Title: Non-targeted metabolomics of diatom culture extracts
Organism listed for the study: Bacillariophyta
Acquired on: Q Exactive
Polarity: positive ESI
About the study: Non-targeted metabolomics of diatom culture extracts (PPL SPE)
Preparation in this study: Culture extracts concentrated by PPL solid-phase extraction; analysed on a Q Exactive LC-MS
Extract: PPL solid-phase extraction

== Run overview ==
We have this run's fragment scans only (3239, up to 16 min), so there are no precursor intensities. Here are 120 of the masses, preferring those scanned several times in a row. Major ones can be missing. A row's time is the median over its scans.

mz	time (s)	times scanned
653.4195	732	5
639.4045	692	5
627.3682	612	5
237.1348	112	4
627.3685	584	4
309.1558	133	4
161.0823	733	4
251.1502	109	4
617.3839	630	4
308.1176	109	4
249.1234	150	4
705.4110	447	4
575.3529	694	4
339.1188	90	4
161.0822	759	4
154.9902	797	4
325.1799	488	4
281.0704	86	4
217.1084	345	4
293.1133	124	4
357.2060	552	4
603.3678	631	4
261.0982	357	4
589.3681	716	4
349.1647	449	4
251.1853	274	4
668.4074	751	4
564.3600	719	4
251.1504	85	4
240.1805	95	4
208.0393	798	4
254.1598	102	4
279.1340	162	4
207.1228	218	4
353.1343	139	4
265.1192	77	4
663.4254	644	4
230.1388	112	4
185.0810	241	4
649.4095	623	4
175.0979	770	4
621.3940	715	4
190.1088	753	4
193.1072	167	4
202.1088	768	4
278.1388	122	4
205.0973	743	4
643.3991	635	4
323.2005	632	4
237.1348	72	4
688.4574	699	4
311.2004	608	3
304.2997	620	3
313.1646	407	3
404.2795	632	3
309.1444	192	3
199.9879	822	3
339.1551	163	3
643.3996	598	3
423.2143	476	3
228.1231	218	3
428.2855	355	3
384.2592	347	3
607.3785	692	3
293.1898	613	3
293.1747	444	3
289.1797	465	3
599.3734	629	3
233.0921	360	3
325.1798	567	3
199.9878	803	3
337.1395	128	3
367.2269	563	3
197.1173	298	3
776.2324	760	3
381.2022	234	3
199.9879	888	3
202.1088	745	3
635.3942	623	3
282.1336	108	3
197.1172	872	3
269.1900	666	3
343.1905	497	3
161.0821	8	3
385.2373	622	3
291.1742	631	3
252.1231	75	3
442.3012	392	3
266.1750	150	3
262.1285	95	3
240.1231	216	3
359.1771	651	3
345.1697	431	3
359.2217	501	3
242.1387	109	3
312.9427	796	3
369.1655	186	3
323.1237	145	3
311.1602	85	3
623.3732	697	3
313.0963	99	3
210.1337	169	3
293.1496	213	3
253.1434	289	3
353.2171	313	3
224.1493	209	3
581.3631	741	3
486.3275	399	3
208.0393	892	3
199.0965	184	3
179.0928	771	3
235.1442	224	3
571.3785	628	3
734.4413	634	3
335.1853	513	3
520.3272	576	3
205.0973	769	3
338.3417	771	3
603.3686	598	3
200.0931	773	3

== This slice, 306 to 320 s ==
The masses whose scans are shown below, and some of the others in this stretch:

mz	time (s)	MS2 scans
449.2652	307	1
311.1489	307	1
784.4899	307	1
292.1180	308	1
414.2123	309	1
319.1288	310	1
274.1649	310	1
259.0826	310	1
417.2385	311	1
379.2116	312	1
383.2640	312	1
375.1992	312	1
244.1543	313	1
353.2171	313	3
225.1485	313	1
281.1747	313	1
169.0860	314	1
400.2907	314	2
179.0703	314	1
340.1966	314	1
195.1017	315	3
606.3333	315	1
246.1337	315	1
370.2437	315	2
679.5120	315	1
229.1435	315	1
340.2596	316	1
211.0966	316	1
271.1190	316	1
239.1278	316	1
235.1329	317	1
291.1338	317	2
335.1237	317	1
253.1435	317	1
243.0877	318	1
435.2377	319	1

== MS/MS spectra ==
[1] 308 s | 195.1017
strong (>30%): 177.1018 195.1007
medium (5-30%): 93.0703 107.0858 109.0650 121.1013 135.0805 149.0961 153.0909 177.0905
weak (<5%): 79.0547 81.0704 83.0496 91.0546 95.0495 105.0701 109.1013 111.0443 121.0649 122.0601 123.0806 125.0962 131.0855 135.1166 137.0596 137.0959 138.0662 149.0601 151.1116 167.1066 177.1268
The ion is C11H15O3+. Estimated probability 1.00.
Fragment ions: 93.0703: C7H9+ | 107.0858: C8H11+ loss of C3H4O3 | 109.0650: C7H9O+ loss of C4H6O2 | 111.0443: C6H7O2+ loss of C5H8O | 121.0649: C8H9O+ loss of C3H6O2 | 131.0855: C10H11+ loss of CH2O2 + H2O | 151.1116: C10H15O+ loss of CO2 | 153.0909: C9H13O2+ loss of C2H2O | 177.0905: C11H13O2+ loss of H2O | 195.1007: C11H15O3+ precursor

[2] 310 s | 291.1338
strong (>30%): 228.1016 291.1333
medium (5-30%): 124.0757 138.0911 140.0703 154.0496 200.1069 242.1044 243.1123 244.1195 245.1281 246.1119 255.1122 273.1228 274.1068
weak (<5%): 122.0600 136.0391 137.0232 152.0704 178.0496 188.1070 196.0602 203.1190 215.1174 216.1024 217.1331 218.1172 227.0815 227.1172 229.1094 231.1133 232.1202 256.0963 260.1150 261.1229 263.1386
C15H19N2O4+; most likely C15H18N2O4 as [M+H]+. No structure assigned. Estimated probability 0.81.
Fragment ions: 122.0600: C7H8NO+ | 124.0757: C7H10NO+ | 136.0391: C7H6NO2+ | 137.0232: C7H5O3+ | 138.0911: C8H12NO+ | 140.0703: C7H10NO2+ | 152.0704: C8H10NO2+ | 154.0496: C7H8NO3+ | 178.0496: C9H8NO3+ | 188.1070: C12H14NO+ | 196.0602: C9H10NO4+ loss of C6H9N | 200.1069: C13H14NO+ loss of C2H5NO3 | 215.1174: C13H15N2O+ loss of C2H4O3 | 216.1024: C13H14NO2+ loss of C2H5NO2 | 217.1331: C13H17N2O+ loss of C2H2O3 | 218.1172: C13H16NO2+ loss of C2H3NO2 | 227.0815: C13H11N2O2+ | 227.1172: C14H15N2O+ loss of CH2O2 + H2O | 228.1016: C14H14NO2+ loss of CH5NO2 | 229.1094: C14H15NO2+• | 231.1133: C13H15N2O2+ loss of C2H4O2 | 242.1044: C14H14N2O2+• | 243.1123: C14H15N2O2+ loss of CH4O2 | 245.1281: C14H17N2O2+ loss of CH2O2 | 246.1119: C14H16NO3+ loss of CH3NO | 255.1122: C15H15N2O2+ loss of 2 H2O | 256.0963: C15H14NO3+ loss of H2O + NH3 | 261.1229: C14H17N2O3+ loss of CH2O | 263.1386: C14H19N2O3+ loss of CO | 273.1228: C15H17N2O3+ loss of H2O | 274.1068: C15H16NO4+ loss of NH3 | 291.1333: C15H19N2O4+ precursor

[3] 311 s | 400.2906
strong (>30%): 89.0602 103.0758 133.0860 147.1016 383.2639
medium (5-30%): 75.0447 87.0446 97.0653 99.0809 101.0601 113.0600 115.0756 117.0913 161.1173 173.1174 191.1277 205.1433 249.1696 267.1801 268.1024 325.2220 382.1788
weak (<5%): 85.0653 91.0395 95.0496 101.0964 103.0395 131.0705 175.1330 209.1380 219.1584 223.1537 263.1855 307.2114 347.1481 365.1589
C18H42NO8+; most likely C18H38O8 as [M+NH4]+. No structure assigned. Estimated probability 0.84. Likely class: Organooxygen compounds.
Fragment ions: 75.0447: C3H7O2+ | 87.0446: C4H7O2+ | 89.0602: C4H9O2+ | 97.0653: C6H9O+ | 99.0809: C6H11O+ | 101.0601: C5H9O2+ | 103.0758: C5H11O2+ | 113.0600: C6H9O2+ | 115.0756: C6H11O2+ | 117.0913: C6H13O2+ | 147.1016: C7H15O3+ | 161.1173: C8H17O3+ | 173.1174: C9H17O3+ | 191.1277: C9H19O4+ | 205.1433: C10H21O4+ | 209.1380: C9H21O5+ | 267.1801: C12H27O6+ | 325.2220: C15H33O7+ loss of C3H9NO | 383.2639: C18H39O8+ loss of NH3

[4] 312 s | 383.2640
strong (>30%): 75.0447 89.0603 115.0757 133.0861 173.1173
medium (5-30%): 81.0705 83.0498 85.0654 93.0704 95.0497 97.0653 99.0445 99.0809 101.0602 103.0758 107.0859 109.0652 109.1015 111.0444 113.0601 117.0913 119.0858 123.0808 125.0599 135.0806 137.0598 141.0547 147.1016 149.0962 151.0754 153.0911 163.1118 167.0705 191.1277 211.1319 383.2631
Comes out with scan 3, and together they fit one molecule, C18H38O8, as [M+NH4]+ there and [M+H]+ here. Tentatively CC(O)COC(C)COCC(COCC(C)OC(C)CO)OCC(C)O or a related isomer (C18H38O8, [M+H]+). Estimated probability 0.50.
Fragment ions: 75.0447: C3H7O2+ | 81.0705: C6H9+ | 83.0498: C5H7O+ | 85.0654: C5H9O+ | 89.0603: C4H9O2+ | 93.0704: C7H9+ | 95.0497: C6H7O+ | 97.0653: C6H9O+ | 99.0445: C5H7O2+ | 99.0809: C6H11O+ | 101.0602: C5H9O2+ | 103.0758: C5H11O2+ | 107.0859: C8H11+ | 109.0652: C7H9O+ | 109.1015: C8H13+ | 111.0444: C6H7O2+ | 113.0601: C6H9O2+ | 115.0757: C6H11O2+ | 117.0913: C6H13O2+ | 119.0858: C9H11+ | 125.0599: C7H9O2+ | 137.0598: C8H9O2+ | 141.0547: C7H9O3+ | 147.1016: C7H15O3+ | 151.0754: C9H11O2+ | 153.0911: C9H13O2+ | 163.1118: C11H15O+ | 167.0705: C9H11O3+ | 173.1173: C9H17O3+ | 191.1277: C9H19O4+ | 383.2631: C18H39O8+ precursor

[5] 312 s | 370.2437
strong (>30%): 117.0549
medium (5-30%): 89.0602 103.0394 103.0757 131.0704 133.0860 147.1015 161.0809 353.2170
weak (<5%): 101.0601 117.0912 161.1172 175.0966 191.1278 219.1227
C16H36NO8+; most likely C16H32O8 as [M+NH4]+. No structure assigned. Estimated probability 0.97. Likely class: Carboxylic acids and derivatives.
Fragment ions: 89.0602: C4H9O2+ | 103.0394: C4H7O3+ | 103.0757: C5H11O2+ | 117.0549: C5H9O3+ | 117.0912: C6H13O2+ | 131.0704: C6H11O3+ | 147.1015: C7H15O3+ | 161.0809: C7H13O4+ | 175.0966: C8H15O4+ | 353.2170: C16H33O8+ loss of NH3

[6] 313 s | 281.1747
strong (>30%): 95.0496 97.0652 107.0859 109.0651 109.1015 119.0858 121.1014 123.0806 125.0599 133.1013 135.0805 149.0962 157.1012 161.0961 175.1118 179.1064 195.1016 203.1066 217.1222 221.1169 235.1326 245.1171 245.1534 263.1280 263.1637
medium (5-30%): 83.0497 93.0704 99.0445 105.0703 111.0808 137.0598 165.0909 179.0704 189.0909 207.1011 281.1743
The ion is C16H25O4+. Estimated probability 1.00.
Fragment ions: 83.0497: C5H7O+ | 93.0704: C7H9+ | 95.0496: C6H7O+ | 97.0652: C6H9O+ | 99.0445: C5H7O2+ | 105.0703: C8H9+ | 107.0859: C8H11+ | 109.0651: C7H9O+ | 109.1015: C8H13+ | 111.0808: C7H11O+ | 119.0858: C9H11+ | 125.0599: C7H9O2+ | 137.0598: C8H9O2+ | 161.0961: C11H13O+ | 165.0909: C10H13O2+ | 175.1118: C12H15O+ | 179.0704: C10H11O3+ | 179.1064: C11H15O2+ | 195.1016: C11H15O3+ loss of C5H10O | 203.1066: C13H15O2+ | 207.1011: C12H15O3+ loss of C4H10O | 217.1222: C14H17O2+ | 221.1169: C13H17O3+ loss of C3H8O | 235.1326: C14H19O3+ loss of C2H6O | 245.1534: C16H21O2+ loss of 2 H2O | 263.1637: C16H23O3+ loss of H2O | 281.1743: C16H25O4+ precursor

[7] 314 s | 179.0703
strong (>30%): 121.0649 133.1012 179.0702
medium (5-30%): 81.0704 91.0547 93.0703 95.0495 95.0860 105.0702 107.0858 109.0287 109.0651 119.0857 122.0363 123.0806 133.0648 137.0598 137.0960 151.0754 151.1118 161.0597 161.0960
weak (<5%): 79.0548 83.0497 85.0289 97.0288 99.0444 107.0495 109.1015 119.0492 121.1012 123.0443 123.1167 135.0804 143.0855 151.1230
The ion is C10H11O3+. Estimated probability 1.00.
Fragment ions: 79.0548: C6H7+ | 81.0704: C6H9+ loss of C4H2O3 | 83.0497: C5H7O+ loss of C5H4O2 | 91.0547: C7H7+ loss of C3H4O3 | 93.0703: C7H9+ loss of C3H2O3 | 95.0495: C6H7O+ loss of C4H4O2 | 95.0860: C7H11+ loss of C3O3 | 97.0288: C5H5O2+ loss of C5H6O | 99.0444: C5H7O2+ loss of C5H4O | 105.0702: C8H9+ loss of C2H2O3 | 107.0858: C8H11+ loss of C2O3 | 109.0287: C6H5O2+ loss of C4H6O | 109.0651: C7H9O+ loss of C3H2O2 | 119.0492: C8H7O+ loss of C2H4O2 | 121.0649: C8H9O+ loss of C2H2O2 | 122.0363: C7H6O2+• | 123.0443: C7H7O2+ loss of C3H4O | 133.0648: C9H9O+ loss of CH2O2 | 137.0598: C8H9O2+ loss of C2H2O | 151.0754: C9H11O2+ loss of CO | 161.0597: C10H9O2+ loss of H2O | 179.0702: C10H11O3+ precursor

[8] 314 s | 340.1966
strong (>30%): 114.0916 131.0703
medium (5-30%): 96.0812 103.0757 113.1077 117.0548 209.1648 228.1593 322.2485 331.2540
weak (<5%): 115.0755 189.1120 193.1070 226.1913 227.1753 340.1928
Ion formula probably C14H30NO8+. Estimated probability 0.72.
Fragment ions: 103.0757: C5H11O2+ | 117.0548: C5H9O3+ | 131.0703: C6H11O3+ | 228.1593: C12H22NO3+ | 340.1928: C14H30NO8+ precursor

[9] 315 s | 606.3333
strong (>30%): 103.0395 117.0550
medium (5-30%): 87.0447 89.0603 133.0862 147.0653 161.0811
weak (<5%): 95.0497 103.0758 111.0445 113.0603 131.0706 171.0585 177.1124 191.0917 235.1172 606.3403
Likely COC(=O)COCCOCCOCCOCCOCCOCCOCCOCCOCCOCCOCC(=O)O (C25H48O15, [M+NH4]+). Estimated probability 0.71. Likely class: Carboxylic acids and derivatives.
Fragment ions: 87.0447: C4H7O2+ | 89.0603: C4H9O2+ | 103.0395: C4H7O3+ | 103.0758: C5H11O2+ | 117.0550: C5H9O3+ (*CCOCC(=O)OC) | 147.0653: C6H11O4+ | 161.0811: C7H13O4+ (*CCOCCOCC(=O)OC) | 606.3403: C25H52NO15+ precursor
Candidates for C25H48O15 [M+NH4]+, with the chance of each: COC(=O)COCCOCCOCCOCCOCCOCCOCCOCCOCCOCCOCC(=O)O (0.71) | something else (0.29)

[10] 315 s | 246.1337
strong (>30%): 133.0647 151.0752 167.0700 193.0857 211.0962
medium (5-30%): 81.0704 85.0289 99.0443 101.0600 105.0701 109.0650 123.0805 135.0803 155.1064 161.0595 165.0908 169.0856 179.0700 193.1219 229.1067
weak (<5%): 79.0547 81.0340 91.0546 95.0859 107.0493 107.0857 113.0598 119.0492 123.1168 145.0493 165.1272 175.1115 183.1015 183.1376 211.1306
C11H20NO5+; most likely C11H16O5 as [M+NH4]+. No structure assigned. Estimated probability 0.99.
Fragment ions: 81.0704: C6H9+ | 85.0289: C4H5O2+ | 95.0859: C7H11+ | 99.0443: C5H7O2+ | 101.0600: C5H9O2+ | 105.0701: C8H9+ | 107.0493: C7H7O+ | 107.0857: C8H11+ | 109.0650: C7H9O+ | 119.0492: C8H7O+ | 133.0647: C9H9O+ | 151.0752: C9H11O2+ | 155.1064: C9H15O2+ loss of C2H5NO3 | 161.0595: C10H9O2+ | 165.0908: C10H13O2+ | 167.0700: C9H11O3+ | 169.0856: C9H13O3+ loss of C2H7NO2 | 179.0700: C10H11O3+ | 193.0857: C11H13O3+ loss of 2 H2O + NH3 | 211.0962: C11H15O4+ loss of H2O + NH3 | 229.1067: C11H17O5+ loss of NH3

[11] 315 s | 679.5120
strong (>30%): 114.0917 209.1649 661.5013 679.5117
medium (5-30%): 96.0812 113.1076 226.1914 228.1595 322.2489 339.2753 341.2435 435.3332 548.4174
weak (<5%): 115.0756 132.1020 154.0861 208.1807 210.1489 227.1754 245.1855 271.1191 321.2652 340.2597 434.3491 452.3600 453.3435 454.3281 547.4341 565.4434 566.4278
Ion formula probably C36H67N6O6+. This ion alone may not settle the call. Estimated probability 0.73.
Fragment ions: 96.0812: C6H10N+ | 113.1076: C6H13N2+ | 114.0917: C6H12NO+ | 208.1807: C12H22N3+ | 209.1649: C12H21N2O+ | 210.1489: C12H20NO2+ | 226.1914: C12H24N3O+ | 227.1754: C12H23N2O2+ | 228.1595: C12H22NO3+ | 271.1191: C14H15N4O2+ | 321.2652: C18H33N4O+ | 322.2489: C18H32N3O2+ | 339.2753: C18H35N4O2+ | 340.2597: C18H34N3O3+ | 341.2435: C18H33N2O4+ | 434.3491: C24H44N5O2+ | 435.3332: C24H43N4O3+ | 452.3600: C24H46N5O3+ | 454.3281: C24H44N3O5+ | 548.4174: C30H54N5O4+ | 566.4278: C30H56N5O5+ | 661.5013: C36H65N6O5+ loss of H2O | 679.5117: C36H67N6O6+ precursor

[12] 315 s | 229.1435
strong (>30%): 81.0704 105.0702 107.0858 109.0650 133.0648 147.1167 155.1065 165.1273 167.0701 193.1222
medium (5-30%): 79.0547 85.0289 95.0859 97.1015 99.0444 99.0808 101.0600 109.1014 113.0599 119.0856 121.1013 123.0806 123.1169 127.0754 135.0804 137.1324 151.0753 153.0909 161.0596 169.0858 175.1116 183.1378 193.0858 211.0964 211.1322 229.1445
C12H21O4+; most likely C12H20O4 as [M+H]+. No structure assigned. Estimated probability 0.86.
Fragment ions: 79.0547: C6H7+ | 81.0704: C6H9+ | 85.0289: C4H5O2+ | 95.0859: C7H11+ | 97.1015: C7H13+ | 99.0444: C5H7O2+ | 99.0808: C6H11O+ | 101.0600: C5H9O2+ | 105.0702: C8H9+ | 107.0858: C8H11+ | 109.0650: C7H9O+ | 109.1014: C8H13+ | 113.0599: C6H9O2+ | 119.0856: C9H11+ | 123.1169: C9H15+ | 127.0754: C7H11O2+ | 133.0648: C9H9O+ | 137.1324: C10H17+ loss of C2H4O4 | 147.1167: C11H15+ | 151.0753: C9H11O2+ | 153.0909: C9H13O2+ loss of C3H8O2 | 155.1065: C9H15O2+ loss of C3H6O2 | 165.1273: C11H17O+ loss of CH2O2 + H2O | 167.0701: C9H11O3+ | 169.0858: C9H13O3+ loss of C3H8O | 175.1116: C12H15O+ loss of 3 H2O | 183.1378: C11H19O2+ loss of CH2O2 | 193.1222: C12H17O2+ loss of 2 H2O | 211.1322: C12H19O3+ loss of H2O | 229.1445: C12H21O4+ precursor

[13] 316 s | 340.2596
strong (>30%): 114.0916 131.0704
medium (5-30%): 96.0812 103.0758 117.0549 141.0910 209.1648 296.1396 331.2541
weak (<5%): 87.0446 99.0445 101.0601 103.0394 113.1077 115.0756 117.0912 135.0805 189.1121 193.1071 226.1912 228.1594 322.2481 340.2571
Tentatively O=C1CCCCCNC(=O)CCCCCNC(=O)CCCCCN1 or a related isomer (C18H33N3O3, [M+H]+). Estimated probability 0.51.
Fragment ions: 96.0812: C6H10N+ | 103.0758: C5H11O2+ | 113.1077: C6H13N2+ | 114.0916: C6H12NO+ | 115.0756: C6H11O2+ | 117.0549: C5H9O3+ | 131.0704: C6H11O3+ | 141.0910: C8H13O2+ | 209.1648: C12H21N2O+ | 322.2481: C18H32N3O2+ loss of H2O | 340.2571: C18H34N3O3+ precursor
Candidates for C18H33N3O3 [M+H]+, with the chance of each: O=C1CCCCCNC(=O)CCCCCNC(=O)CCCCCN1 (0.23) | something else (0.77)

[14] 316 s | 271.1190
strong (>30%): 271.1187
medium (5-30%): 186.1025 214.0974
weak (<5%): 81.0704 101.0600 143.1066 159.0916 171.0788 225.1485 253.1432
C14H15N4O2+; most likely C14H14N4O2 as [M+H]+. No structure assigned. Estimated probability 0.98. Likely class: Pteridines and derivatives.
Fragment ions: 186.1025: C11H12N3+ loss of C3H3NO2 | 214.0974: C12H12N3O+ loss of C2H3NO | 271.1187: C14H15N4O2+ precursor
Candidates for C14H14N4O2 [M+H]+, with the chance of each: 3,7,8,10-tetramethylbenzo[g]pteridine-2,4-dione, Cc1cc2nc3c(=O)n(C)c(=O)nc-3n(C)c2cc1C (0.24) | 1,3,7,8-tetramethylbenzo[g]pteridine-2,4-dione, Cc1cc2nc3c(=O)n(C)c(=O)n(C)c3nc2cc1C (0.04) | something else (0.72)

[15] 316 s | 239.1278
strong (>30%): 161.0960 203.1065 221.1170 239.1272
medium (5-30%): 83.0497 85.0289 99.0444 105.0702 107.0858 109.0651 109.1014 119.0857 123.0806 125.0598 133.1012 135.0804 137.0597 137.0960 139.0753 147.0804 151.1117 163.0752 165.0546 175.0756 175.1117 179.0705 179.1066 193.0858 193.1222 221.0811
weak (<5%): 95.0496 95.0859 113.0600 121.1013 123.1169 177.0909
C13H19O4+; most likely C13H18O4 as [M+H]+. No structure assigned. Estimated probability 0.93.
Fragment ions: 83.0497: C5H7O+ | 85.0289: C4H5O2+ | 95.0859: C7H11+ | 99.0444: C5H7O2+ | 105.0702: C8H9+ | 107.0858: C8H11+ | 109.0651: C7H9O+ | 109.1014: C8H13+ | 113.0600: C6H9O2+ | 119.0857: C9H11+ | 125.0598: C7H9O2+ | 137.0597: C8H9O2+ | 137.0960: C9H13O+ | 139.0753: C8H11O2+ | 147.0804: C10H11O+ loss of C3H8O3 | 151.1117: C10H15O+ loss of C3H4O3 | 161.0960: C11H13O+ loss of C2H6O3 | 163.0752: C10H11O2+ loss of C3H8O2 | 165.0546: C9H9O3+ loss of C4H10O | 175.0756: C11H11O2+ | 175.1117: C12H15O+ loss of CH2O2 + H2O | 177.0909: C11H13O2+ loss of C2H6O2 | 179.0705: C10H11O3+ loss of C3H8O | 179.1066: C11H15O2+ loss of C2H4O2 | 193.0858: C11H13O3+ loss of C2H6O | 193.1222: C12H17O2+ loss of CH2O2 | 203.1065: C13H15O2+ loss of 2 H2O | 221.1170: C13H17O3+ loss of H2O | 239.1272: C13H19O4+ precursor

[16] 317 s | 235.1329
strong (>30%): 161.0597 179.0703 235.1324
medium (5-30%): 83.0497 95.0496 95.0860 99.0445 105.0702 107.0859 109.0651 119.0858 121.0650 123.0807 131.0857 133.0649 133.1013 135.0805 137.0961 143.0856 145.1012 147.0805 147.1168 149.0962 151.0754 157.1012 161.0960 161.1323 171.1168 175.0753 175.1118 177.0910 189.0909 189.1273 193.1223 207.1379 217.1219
The ion is C14H19O3+. Estimated probability 1.00.
Fragment ions: 83.0497: C5H7O+ | 95.0496: C6H7O+ | 95.0860: C7H11+ | 99.0445: C5H7O2+ | 105.0702: C8H9+ | 107.0859: C8H11+ | 109.0651: C7H9O+ | 119.0858: C9H11+ | 121.0650: C8H9O+ | 131.0857: C10H11+ | 133.0649: C9H9O+ | 137.0961: C9H13O+ loss of C5H6O2 | 143.0856: C11H11+ loss of C3H8O3 | 147.0805: C10H11O+ loss of C4H8O2 | 147.1168: C11H15+ loss of C3H4O3 | 151.0754: C9H11O2+ loss of C5H8O | 157.1012: C12H13+ loss of C2H6O3 | 161.0597: C10H9O2+ loss of C4H10O | 161.0960: C11H13O+ loss of C3H6O2 | 161.1323: C12H17+ loss of C2H2O3 | 171.1168: C13H15+ loss of CH2O2 + H2O | 175.0753: C11H11O2+ loss of C3H8O | 175.1118: C12H15O+ loss of C2H4O2 | 177.0910: C11H13O2+ loss of C3H6O | 179.0703: C10H11O3+ loss of C4H8 | 189.0909: C12H13O2+ loss of C2H6O | 189.1273: C13H17O+ loss of CH2O2 | 193.1223: C12H17O2+ loss of C2H2O | 207.1379: C13H19O2+ loss of CO | 217.1219: C14H17O2+ loss of H2O | 235.1324: C14H19O3+ precursor

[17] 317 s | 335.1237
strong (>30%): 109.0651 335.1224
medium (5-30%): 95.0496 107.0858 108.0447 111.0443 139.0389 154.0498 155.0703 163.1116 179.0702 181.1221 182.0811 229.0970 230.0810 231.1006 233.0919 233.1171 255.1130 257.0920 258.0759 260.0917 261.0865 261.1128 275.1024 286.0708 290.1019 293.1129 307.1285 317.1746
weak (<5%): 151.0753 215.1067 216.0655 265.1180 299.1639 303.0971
Ion formula probably C16H19N2O6+. Estimated probability 0.57.
Fragment ions: 95.0496: C6H7O+ | 107.0858: C8H11+ | 108.0447: C6H6NO+ | 109.0651: C7H9O+ | 111.0443: C6H7O2+ | 139.0389: C7H7O3+ | 151.0753: C9H11O2+ | 154.0498: C7H8NO3+ | 155.0703: C8H11O3+ | 163.1116: C11H15O+ | 179.0702: C10H11O3+ | 182.0811: C9H12NO3+ | 215.1067: C14H15O2+ | 216.0655: C12H10NO3+ | 229.0970: C13H13N2O2+ | 230.0810: C13H12NO3+ | 231.1006: C14H15O3+ | 233.0919: C12H13N2O3+ | 233.1171: C14H17O3+ | 255.1130: C15H15N2O2+ loss of CH4O4 | 257.0920: C14H13N2O3+ loss of C2H6O3 | 258.0759: C14H12NO4+ loss of C2H7NO2 | 260.0917: C14H14NO4+ loss of C2H5NO2 | 261.0865: C13H13N2O4+ loss of C3H6O2 | 261.1128: C15H17O4+ loss of CH2N2O2 | 265.1180: C13H17N2O4+ loss of C3H2O2 | 275.1024: C14H15N2O4+ loss of C2H4O2 | 286.0708: C15H12NO5+ | 290.1019: C15H16NO5+ loss of CH3NO | 293.1129: C14H17N2O5+ loss of C2H2O | 303.0971: C15H15N2O5+ loss of CH4O | 307.1285: C15H19N2O5+ loss of CO | 335.1224: C16H19N2O6+ precursor

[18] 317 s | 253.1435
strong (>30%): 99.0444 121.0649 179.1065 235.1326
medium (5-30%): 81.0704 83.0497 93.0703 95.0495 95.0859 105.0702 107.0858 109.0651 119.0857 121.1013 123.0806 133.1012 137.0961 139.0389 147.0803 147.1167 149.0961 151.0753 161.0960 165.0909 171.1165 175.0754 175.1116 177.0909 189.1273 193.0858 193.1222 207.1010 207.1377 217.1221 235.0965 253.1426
C14H21O4+; most likely C14H20O4 as [M+H]+. No structure assigned. Estimated probability 0.72.
Fragment ions: 81.0704: C6H9+ | 83.0497: C5H7O+ | 93.0703: C7H9+ | 95.0495: C6H7O+ | 95.0859: C7H11+ | 99.0444: C5H7O2+ | 105.0702: C8H9+ | 107.0858: C8H11+ | 109.0651: C7H9O+ | 119.0857: C9H11+ | 121.0649: C8H9O+ | 137.0961: C9H13O+ | 139.0389: C7H7O3+ | 147.0803: C10H11O+ | 147.1167: C11H15+ | 151.0753: C9H11O2+ | 161.0960: C11H13O+ loss of C3H8O3 | 165.0909: C10H13O2+ loss of C4H8O2 | 171.1165: C13H15+ | 175.0754: C11H11O2+ | 175.1116: C12H15O+ loss of C2H6O3 | 177.0909: C11H13O2+ loss of C3H8O2 | 179.1065: C11H15O2+ loss of C3H6O2 | 189.1273: C13H17O+ loss of CH2O2 + H2O | 193.0858: C11H13O3+ loss of C3H8O | 193.1222: C12H17O2+ loss of C2H4O2 | 207.1010: C12H15O3+ loss of C2H6O | 207.1377: C13H19O2+ loss of CH2O2 | 217.1221: C14H17O2+ loss of 2 H2O | 235.1326: C14H19O3+ loss of H2O | 253.1426: C14H21O4+ precursor

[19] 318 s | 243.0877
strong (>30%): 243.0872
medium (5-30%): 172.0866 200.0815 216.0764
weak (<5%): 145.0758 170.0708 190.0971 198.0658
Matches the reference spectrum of lumichrome. Formula C12H10N4O2, ion [M+H]+, structure Cc1cc2nc3nc(O)nc(O)c3nc2cc1C. (Pteridines and derivatives).
Fragment ions: 172.0866: C10H10N3+ loss of C2HNO2 | 198.0658: C11H8N3O+ loss of CH3NO | 200.0815: C11H10N3O+ loss of HNCO | 216.0764: C11H10N3O2+ loss of HCN | 243.0872: C12H11N4O2+ precursor

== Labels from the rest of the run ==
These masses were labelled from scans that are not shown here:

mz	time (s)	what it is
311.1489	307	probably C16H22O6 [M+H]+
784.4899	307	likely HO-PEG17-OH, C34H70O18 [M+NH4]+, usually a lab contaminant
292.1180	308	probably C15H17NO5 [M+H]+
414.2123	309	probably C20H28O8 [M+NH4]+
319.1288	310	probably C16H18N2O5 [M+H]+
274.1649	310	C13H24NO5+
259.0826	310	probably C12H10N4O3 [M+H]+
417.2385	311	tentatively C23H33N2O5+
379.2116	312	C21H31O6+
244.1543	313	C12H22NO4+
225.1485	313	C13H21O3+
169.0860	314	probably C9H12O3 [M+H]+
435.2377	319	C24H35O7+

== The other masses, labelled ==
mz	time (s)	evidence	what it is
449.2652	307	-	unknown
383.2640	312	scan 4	tentatively CC(O)COC(C)COCC(COCC(C)OC(C)CO)OCC(C)O or an isomer, C18H38O8 [M+H]+, usually a lab contaminant
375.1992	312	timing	probably [M+Na]+ of the molecule that gives 370.2437 (C16H32O8)
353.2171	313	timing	probably [M+H]+ of the molecule that gives 370.2437 (C16H32O8)
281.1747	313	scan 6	C16H25O4+
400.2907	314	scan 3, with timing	probably [M+NH4]+ of the molecule that gives 383.2640 (tentatively CC(O)COC(C)COCC(COCC(C)OC(C)CO)OCC(C)O or an isomer), usually a lab contaminant
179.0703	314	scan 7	C10H11O3+
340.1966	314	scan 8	tentatively C14H30NO8+
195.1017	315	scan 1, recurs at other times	C11H15O3+ (perhaps background, or a peak's tail)
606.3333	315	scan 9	likely COC(=O)COCCOCCOCCOCCOCCOCCOCCOCCOCCOCCOCC(=O)O, C25H48O15 [M+NH4]+, usually a lab contaminant
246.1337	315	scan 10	probably C11H16O5 [M+NH4]+
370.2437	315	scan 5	probably C16H32O8 [M+NH4]+
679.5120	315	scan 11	tentatively C36H67N6O6+
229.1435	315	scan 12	probably C12H20O4 [M+H]+
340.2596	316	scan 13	tentatively O=C1CCCCCNC(=O)CCCCCNC(=O)CCCCCN1 or an isomer, C18H33N3O3 [M+H]+, usually a lab contaminant
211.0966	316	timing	probably [M+H-H2O]+ of the molecule that gives 246.1337 (C11H16O5)
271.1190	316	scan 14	probably C14H14N4O2 [M+H]+
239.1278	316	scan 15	probably C13H18O4 [M+H]+
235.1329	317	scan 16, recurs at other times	C14H19O3+ (perhaps background, or a peak's tail)
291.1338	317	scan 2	probably C15H18N2O4 [M+H]+
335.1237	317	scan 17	tentatively C16H19N2O6+
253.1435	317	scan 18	probably C14H20O4 [M+H]+
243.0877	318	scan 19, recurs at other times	putatively lumichrome, C12H10N4O2 [M+H]+ (perhaps background, or a peak's tail)

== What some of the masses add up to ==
- At 312 s, 2 masses probably come from one molecule, tentatively CC(O)COC(C)COCC(COCC(C)OC(C)CO)OCC(C)O or an isomer (C18H38O8), usually a lab contaminant: 383.2640 [M+H]+ and 400.2907 [M+NH4]+.
- At 315 s, 2 masses probably come from one molecule, C11H16O5: 246.1337 [M+NH4]+ and 211.0966 [M+H-H2O]+.
- At 315 s, 3 masses probably come from one molecule, C16H32O8: 370.2437 [M+NH4]+, 353.2171 [M+H]+ and 375.1992 [M+Na]+.